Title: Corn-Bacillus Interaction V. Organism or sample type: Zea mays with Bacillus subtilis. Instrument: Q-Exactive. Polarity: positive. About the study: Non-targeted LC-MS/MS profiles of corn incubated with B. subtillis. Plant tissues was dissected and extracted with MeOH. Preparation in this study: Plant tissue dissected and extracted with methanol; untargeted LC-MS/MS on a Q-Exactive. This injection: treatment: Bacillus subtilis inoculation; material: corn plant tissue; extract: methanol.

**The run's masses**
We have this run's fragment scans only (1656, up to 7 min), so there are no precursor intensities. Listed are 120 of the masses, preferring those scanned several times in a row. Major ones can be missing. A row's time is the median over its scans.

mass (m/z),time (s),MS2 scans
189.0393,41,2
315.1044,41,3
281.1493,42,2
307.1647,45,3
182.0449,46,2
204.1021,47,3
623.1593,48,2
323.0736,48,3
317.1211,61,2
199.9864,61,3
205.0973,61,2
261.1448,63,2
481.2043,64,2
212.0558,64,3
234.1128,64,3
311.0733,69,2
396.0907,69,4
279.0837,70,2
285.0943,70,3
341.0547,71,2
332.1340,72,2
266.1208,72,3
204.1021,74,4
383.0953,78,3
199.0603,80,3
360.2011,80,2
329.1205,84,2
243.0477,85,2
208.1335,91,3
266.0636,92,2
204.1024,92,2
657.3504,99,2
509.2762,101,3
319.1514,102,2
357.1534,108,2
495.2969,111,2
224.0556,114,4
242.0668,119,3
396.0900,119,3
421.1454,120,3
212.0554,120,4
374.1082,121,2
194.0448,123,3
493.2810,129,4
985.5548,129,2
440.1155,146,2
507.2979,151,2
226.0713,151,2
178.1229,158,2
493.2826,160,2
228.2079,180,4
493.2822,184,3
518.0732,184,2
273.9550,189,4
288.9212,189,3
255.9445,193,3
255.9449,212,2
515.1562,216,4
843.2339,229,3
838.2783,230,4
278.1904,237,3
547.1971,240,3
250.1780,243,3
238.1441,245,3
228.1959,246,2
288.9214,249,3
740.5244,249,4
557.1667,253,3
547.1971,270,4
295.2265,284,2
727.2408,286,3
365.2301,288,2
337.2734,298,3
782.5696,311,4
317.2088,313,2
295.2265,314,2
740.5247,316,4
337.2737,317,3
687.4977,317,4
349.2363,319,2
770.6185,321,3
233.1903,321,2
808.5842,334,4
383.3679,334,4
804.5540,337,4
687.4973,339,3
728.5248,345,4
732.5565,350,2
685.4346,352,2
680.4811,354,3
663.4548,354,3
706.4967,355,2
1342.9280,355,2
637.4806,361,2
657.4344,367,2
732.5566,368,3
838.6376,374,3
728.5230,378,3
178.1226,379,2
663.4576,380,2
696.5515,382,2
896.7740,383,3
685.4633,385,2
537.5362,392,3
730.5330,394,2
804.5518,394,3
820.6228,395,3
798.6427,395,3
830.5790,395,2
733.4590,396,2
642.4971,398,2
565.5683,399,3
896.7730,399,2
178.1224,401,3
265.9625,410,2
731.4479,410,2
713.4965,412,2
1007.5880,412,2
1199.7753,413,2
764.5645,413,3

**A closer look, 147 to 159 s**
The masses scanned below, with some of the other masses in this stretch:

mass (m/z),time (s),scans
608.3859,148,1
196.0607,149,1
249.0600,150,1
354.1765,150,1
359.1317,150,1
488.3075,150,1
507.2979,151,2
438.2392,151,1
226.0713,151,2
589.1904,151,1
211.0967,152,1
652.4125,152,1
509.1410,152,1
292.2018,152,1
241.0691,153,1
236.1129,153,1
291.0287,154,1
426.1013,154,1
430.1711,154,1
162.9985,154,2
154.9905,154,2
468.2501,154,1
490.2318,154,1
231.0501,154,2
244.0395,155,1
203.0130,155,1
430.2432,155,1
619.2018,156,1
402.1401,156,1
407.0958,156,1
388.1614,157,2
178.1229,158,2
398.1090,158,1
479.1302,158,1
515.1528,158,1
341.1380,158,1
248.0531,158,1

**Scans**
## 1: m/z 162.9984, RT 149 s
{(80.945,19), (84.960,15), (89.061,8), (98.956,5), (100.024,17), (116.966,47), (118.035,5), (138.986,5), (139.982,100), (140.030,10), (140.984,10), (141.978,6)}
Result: Likely inorganic or metal-containing ion. Estimated probability 0.80.

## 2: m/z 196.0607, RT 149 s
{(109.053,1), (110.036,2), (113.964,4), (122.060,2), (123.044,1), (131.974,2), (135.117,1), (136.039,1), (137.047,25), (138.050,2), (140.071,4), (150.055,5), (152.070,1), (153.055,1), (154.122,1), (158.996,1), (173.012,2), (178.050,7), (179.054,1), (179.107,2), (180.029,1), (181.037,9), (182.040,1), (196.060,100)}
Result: Ion formula C9H10NO4+; adduct and structure open. Estimated probability 1.00.
Assigned peaks: 122.060 C7H8NO+ loss of C2H2O3; 123.044 C7H7O2+ loss of C2H3NO2; 136.039 C7H6NO2+ loss of C2H4O2; 137.047 C7H7NO2+•; 140.071 C7H10NO2+ loss of C2O2; 150.055 C8H8NO2+ loss of CH2O2; 152.070 C8H10NO2+ loss of CO2; 153.055 C8H9O3+ loss of HNCO; 178.050 C9H8NO3+ loss of H2O; 180.029 C8H6NO4+ loss of CH4; 181.037 C8H7NO4+•; 196.060 precursor

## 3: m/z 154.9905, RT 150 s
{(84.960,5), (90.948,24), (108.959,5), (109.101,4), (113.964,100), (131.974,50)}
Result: Likely inorganic or metal-containing ion. Estimated probability 0.80.

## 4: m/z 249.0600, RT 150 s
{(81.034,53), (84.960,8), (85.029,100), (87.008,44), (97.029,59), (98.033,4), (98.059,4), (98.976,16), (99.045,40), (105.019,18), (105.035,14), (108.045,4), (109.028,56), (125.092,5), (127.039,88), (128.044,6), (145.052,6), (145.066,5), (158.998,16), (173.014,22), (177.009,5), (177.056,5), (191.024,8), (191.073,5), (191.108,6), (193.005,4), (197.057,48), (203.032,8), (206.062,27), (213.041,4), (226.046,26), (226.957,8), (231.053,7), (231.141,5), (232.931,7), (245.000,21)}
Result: Ion formula probably C9H13O8+. Estimated probability 0.63.
Structure candidates for C9H14O9 [M+H-H2O]+, most likely first: O=C(O)CC(=O)OCC1OC(O)C(O)C(O)C1O, p=0.13; not listed, p=0.87
Assigned peaks: 81.034 C5H5O+; 85.029 C4H5O2+; 87.008 C3H3O3+; 97.029 C5H5O2+; 99.045 C5H7O2+; 105.019 C3H5O4+; 109.028 C6H5O2+; 127.039 C6H7O3+

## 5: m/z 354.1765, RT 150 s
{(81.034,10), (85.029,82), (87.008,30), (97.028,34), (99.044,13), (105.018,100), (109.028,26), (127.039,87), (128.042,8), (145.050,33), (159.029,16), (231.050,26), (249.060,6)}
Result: C14H28NO9+; most likely C14H24O9 as [M+NH4]+. No structure assigned. Estimated probability 1.00. Class: Fatty Acyls.
Structure candidates for C14H24O9 [M+NH4]+, most likely first: CC(C)CCOC1OC(COC(=O)CC(=O)O)C(O)C(O)C1O (in silico), p=0.07; CCCCCOC1OC(COC(=O)CC(=O)O)C(O)C(O)C1O (in silico), p=0.05; not listed, p=0.88
Assigned peaks: 81.034 C5H5O+; 85.029 C4H5O2+; 87.008 C3H3O3+; 97.028 C5H5O2+; 99.044 C5H7O2+; 105.018 C3H5O4+; 109.028 C6H5O2+; 127.039 C6H7O3+; 145.050 C6H9O4+; 159.029 C6H7O5+

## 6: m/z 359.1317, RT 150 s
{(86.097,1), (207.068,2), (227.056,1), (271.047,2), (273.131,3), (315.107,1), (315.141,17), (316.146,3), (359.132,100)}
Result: Comes out with scan 5, and together they fit one molecule, C14H24O9, as [M+NH4]+ there and [M+Na]+ here. So this ion is probably C14H24NaO9+.
Assigned peaks: 273.131 C11H22NaO6+ loss of C3H2O3; 315.141 C13H24NaO7+ loss of CO2; 359.132 precursor

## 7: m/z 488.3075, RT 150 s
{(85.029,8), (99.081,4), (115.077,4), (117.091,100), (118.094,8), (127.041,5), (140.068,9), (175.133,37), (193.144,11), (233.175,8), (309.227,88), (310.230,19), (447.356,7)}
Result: C21H46NO11+; most likely C21H42O11 as [M+NH4]+. No structure assigned. Estimated probability 0.99.
Structure candidates for C21H42O11 [M+NH4]+, most likely first: CC(O)COC(C)COC(C)COC(C)COC(C)COC1OC(CO)C(O)C(O)C1O (in silico), p=0.07; CC(CO)OCC(C)OCC(C)OCC(C)OCC(C)OC1OC(CO)C(O)C(O)C1O (in silico), p=0.06; not listed, p=0.87
Assigned peaks: 85.029 C4H5O2+; 99.081 C6H11O+; 117.091 C6H13O2+; 175.133 C9H19O3+; 193.144 C9H21O4+; 233.175 C12H25O4+; 309.227 C15H33O6+

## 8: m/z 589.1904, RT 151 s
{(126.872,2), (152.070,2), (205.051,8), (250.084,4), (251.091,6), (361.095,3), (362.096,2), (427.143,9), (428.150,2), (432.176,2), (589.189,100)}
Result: Ion formula probably C27H34NaO13+.

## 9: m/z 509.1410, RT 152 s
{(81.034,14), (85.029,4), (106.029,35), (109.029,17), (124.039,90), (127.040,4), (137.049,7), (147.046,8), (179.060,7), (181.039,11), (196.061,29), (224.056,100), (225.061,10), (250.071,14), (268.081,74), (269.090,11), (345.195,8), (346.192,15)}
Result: Fragments with one fitting formula: 124.039 C6H6NO2+, 109.029 C6H5O2+, 81.034 C5H5O+.

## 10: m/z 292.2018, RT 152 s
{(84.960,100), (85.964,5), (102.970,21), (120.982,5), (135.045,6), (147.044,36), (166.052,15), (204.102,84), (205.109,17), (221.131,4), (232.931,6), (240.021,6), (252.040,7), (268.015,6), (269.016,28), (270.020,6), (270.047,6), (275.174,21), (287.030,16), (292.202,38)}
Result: Ion formula C16H26N3O2+; adduct and structure open. A better scan would help confirm this.

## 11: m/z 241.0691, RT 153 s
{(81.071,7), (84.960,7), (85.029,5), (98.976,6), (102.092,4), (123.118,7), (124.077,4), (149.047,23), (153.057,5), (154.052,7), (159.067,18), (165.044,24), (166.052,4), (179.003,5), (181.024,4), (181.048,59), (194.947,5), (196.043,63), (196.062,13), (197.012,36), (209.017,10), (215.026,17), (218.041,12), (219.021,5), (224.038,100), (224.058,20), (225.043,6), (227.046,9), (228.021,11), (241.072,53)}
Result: Mass differences fit C2H4O2 to 181.048. Fragments with one fitting formula: 81.071 C6H9+.

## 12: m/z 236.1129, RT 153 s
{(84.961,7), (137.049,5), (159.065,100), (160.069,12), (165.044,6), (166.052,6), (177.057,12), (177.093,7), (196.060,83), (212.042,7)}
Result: Ion formula probably C9H18NO6+. Another ion of the same compound would help confirm this.

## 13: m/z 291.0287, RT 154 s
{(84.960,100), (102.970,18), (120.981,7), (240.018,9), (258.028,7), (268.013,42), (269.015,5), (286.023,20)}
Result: Likely calcium adduct ion: CaC11H11N2O5+. Estimated probability 0.65.

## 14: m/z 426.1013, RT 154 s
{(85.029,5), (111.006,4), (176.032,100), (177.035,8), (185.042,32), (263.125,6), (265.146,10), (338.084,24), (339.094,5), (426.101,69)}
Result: C16H21NNaO11+; most likely C16H21NO11 as [M+Na]+. No structure assigned. Estimated probability 0.82.
Assigned peaks: 85.029 C4H5O2+; 111.006 C3H4NaO3+; 176.032 C7H7NNaO3+; 185.042 C6H10NaO5+; 263.125 C13H20NaO4+; 338.084 C13H17NNaO8+ loss of C3H4O3; 426.101 precursor

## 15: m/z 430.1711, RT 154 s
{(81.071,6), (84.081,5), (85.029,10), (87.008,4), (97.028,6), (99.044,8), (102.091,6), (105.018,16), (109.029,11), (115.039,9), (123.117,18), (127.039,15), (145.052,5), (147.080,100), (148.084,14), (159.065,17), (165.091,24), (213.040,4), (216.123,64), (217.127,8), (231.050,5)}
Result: Ion formula probably C19H28NO10+. Estimated probability 0.90.
Assigned peaks: 81.071 C6H9+; 85.029 C4H5O2+; 87.008 C3H3O3+; 97.028 C5H5O2+; 99.044 C5H7O2+; 105.018 C3H5O4+; 109.029 C6H5O2+; 115.039 C5H7O3+; 123.117 C9H15+; 127.039 C6H7O3+; 147.080 C10H11O+; 159.065 C7H11O4+; 165.091 C10H13O2+; 213.040 C9H9O6+; 216.123 C10H18NO4+; 231.050 C9H11O7+

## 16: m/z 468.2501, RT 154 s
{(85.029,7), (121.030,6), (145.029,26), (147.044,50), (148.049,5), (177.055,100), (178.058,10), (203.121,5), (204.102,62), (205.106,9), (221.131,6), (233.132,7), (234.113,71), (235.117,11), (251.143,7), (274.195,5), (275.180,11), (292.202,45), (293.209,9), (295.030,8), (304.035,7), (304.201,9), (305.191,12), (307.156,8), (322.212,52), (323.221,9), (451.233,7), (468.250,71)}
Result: [M+H]+ of C26H33N3O5; a weak lead is COc1cc(C=CC(=O)NCCCCN(CCCN)C(=O)C=Cc2ccc(O)cc2)ccc1O or something close to it. Estimated probability 0.53.
Structure candidates for C26H33N3O5 [M+H]+, most likely first: COc1cc(C=CC(=O)NCCCCN(CCCN)C(=O)C=Cc2ccc(O)cc2)ccc1O, p=0.12; COc1cc(C=CC(=O)NCCCCNCCCNC(=O)C=Cc2ccc(O)cc2)ccc1O, p=0.11; COc1cc(C=CC(=O)N(CCCCN)CCCNC(=O)C=Cc2ccc(O)cc2)ccc1O, p=0.10; COc1cc(C=CC(=O)NCCCNCCCCNC(=O)C=Cc2ccc(O)cc2)ccc1O, p=0.05; not listed, p=0.62
Assigned peaks: 85.029 C4H5O2+; 145.029 C9H5O2+; 147.044 C9H7O2+; 177.055 C10H9O3+; 204.102 C12H14NO2+; 233.132 C18H17+; 234.113 C13H16NO3+; 251.143 C18H19O+; 275.180 C21H23+; 292.202 C16H26N3O2+; 305.191 C22H25O+; 322.212 C17H28N3O3+; 468.250 precursor

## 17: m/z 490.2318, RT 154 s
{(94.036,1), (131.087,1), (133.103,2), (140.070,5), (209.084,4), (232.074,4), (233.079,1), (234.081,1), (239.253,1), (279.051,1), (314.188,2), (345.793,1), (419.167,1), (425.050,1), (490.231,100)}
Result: Comes out with scan 16, and the two masses fit one molecule, C26H33N3O5, as [M+H]+ there and [M+Na]+ here. The ion is then C26H33N3NaO5+.
Structure candidates for C26H33N3O5 [M+Na]+, most likely first: COc1cc(C=CC(=O)N(CCCCN)CCCNC(=O)C=Cc2ccc(O)cc2)ccc1O, p=0.06; COc1cc(C=CC(=O)N(CCCN)CCCCNC(=O)C=Cc2ccc(O)cc2)ccc1O, p=0.04; COc1cc(C=CC(=O)N(CCCCNCCCN)C(=O)C=Cc2ccc(O)cc2)ccc1O (in silico), p=0.03; COc1cc(C=CC(=O)NCCCCN(CCCN)C(=O)C=Cc2ccc(O)cc2)ccc1O, p=0.03; COc1cc(C=CC(=O)NCCCN(CCCCN)C(=O)C=Cc2ccc(O)cc2)ccc1O, p=0.03; not listed, p=0.81
Assigned peaks: 140.070 C7H10NO2+; 209.084 C14H11NO+•; 232.074 C14H11NNaO+; 279.051 C14H10NNaO4+•; 490.231 precursor

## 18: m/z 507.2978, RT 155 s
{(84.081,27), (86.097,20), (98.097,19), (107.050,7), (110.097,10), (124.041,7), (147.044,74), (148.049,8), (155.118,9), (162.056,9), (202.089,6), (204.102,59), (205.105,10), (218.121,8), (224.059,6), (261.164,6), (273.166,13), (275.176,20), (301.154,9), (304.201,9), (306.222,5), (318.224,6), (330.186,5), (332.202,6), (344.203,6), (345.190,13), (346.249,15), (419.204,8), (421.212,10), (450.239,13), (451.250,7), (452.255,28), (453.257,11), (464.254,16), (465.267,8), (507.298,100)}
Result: C29H39N4O4+; most likely C29H38N4O4 as [M+H]+. No structure assigned. Estimated probability 0.88.
Assigned peaks: 84.081 C5H10N+; 86.097 C5H12N+; 98.097 C6H12N+; 110.097 C7H12N+; 147.044 C9H7O2+; 155.118 C8H15N2O+; 162.056 C9H8NO2+; 204.102 C12H14NO2+; 261.164 C20H21+; 275.176 C16H23N2O2+; 301.154 C17H21N2O3+; 304.201 C17H26N3O2+; 306.222 C22H28N+; 330.186 C23H24NO+; 332.202 C23H26NO+; 346.249 C20H32N3O2+; 421.212 C25H29N2O4+ loss of C4H10N2; 450.239 C26H32N3O4+ loss of C3H7N; 452.255 C26H34N3O4+ loss of C3H5N; 464.254 C27H34N3O4+ loss of C2H5N; 507.298 precursor

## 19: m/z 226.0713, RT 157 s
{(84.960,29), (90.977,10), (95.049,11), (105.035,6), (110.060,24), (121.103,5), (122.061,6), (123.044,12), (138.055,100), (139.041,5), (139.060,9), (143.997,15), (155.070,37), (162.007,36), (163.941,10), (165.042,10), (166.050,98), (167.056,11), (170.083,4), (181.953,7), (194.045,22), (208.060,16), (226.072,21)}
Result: C10H12NO5+; most likely C10H11NO5 as [M+H]+. No structure assigned. Estimated probability 0.80.
Assigned peaks: 95.049 C6H7O+; 105.035 C7H5O+; 110.060 C6H8NO+; 123.044 C7H7O2+; 138.055 C7H8NO2+ loss of C3H4O3; 155.070 C8H11O3+ loss of C2HNO2; 166.050 C8H8NO3+ loss of C2H4O2; 194.045 C9H8NO4+ loss of CH4O; 208.060 C10H10NO4+ loss of H2O; 226.072 precursor

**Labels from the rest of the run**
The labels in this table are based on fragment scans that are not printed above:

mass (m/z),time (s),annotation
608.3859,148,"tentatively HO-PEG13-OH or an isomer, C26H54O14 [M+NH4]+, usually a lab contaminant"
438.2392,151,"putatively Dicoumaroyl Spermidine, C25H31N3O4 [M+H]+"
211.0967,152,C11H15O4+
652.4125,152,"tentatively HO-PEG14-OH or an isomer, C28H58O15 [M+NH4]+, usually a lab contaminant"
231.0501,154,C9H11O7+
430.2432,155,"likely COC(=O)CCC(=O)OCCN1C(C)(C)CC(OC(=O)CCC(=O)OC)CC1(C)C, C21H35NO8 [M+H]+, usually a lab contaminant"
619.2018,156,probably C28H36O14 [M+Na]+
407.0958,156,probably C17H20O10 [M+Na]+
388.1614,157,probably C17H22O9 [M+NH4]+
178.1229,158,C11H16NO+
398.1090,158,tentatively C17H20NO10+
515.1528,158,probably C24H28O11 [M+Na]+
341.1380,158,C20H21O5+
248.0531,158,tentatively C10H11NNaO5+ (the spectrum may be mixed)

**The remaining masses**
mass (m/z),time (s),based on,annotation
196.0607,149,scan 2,C9H10NO4+
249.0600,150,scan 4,tentatively C9H13O8+
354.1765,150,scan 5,probably C14H24O9 [M+NH4]+
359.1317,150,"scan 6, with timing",probably [M+Na]+ of the molecule that gives 354.1765 (C14H24O9)
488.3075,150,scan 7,probably C21H42O11 [M+NH4]+
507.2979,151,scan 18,probably C29H38N4O4 [M+H]+
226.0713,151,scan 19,probably C10H11NO5 [M+H]+
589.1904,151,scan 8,tentatively C27H34NaO13+
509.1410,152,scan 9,unknown
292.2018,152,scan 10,probably C16H26N3O2+
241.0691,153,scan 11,unknown
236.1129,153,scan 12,tentatively C9H18NO6+
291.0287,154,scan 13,probably a calcium adduct ion
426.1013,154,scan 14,probably C16H21NO11 [M+Na]+
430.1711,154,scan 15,tentatively C19H28NO10+
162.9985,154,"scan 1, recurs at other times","probably an inorganic or metal-containing ion (perhaps background, or a peak's tail)"
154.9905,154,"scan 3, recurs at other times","probably an inorganic or metal-containing ion (perhaps background, or a peak's tail)"
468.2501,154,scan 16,"tentatively COc1cc(C=CC(=O)NCCCCN(CCCN)C(=O)C=Cc2ccc(O)cc2)ccc1O or an isomer, C26H33N3O5 [M+H]+"
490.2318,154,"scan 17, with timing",probably [M+Na]+ of the molecule that gives 468.2501 (C26H33N3O5)
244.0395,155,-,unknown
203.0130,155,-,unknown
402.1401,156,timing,probably [M+NH4]+ of the molecule that gives 407.0958 (C17H20O10)
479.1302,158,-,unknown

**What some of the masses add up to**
- At 150 s, 2 masses probably come from one molecule, C14H24O9: 354.1765 [M+NH4]+ and 359.1317 [M+Na]+.
- At 154 s, 2 masses probably come from one molecule, tentatively COc1cc(C=CC(=O)NCCCCN(CCCN)C(=O)C=Cc2ccc(O)cc2)ccc1O or an isomer (C26H33N3O5): 468.2501 [M+H]+ and 490.2318 [M+Na]+.
- At 156 s, 2 masses probably come from one molecule, C17H20O10: 407.0958 [M+Na]+ and 402.1401 [M+NH4]+.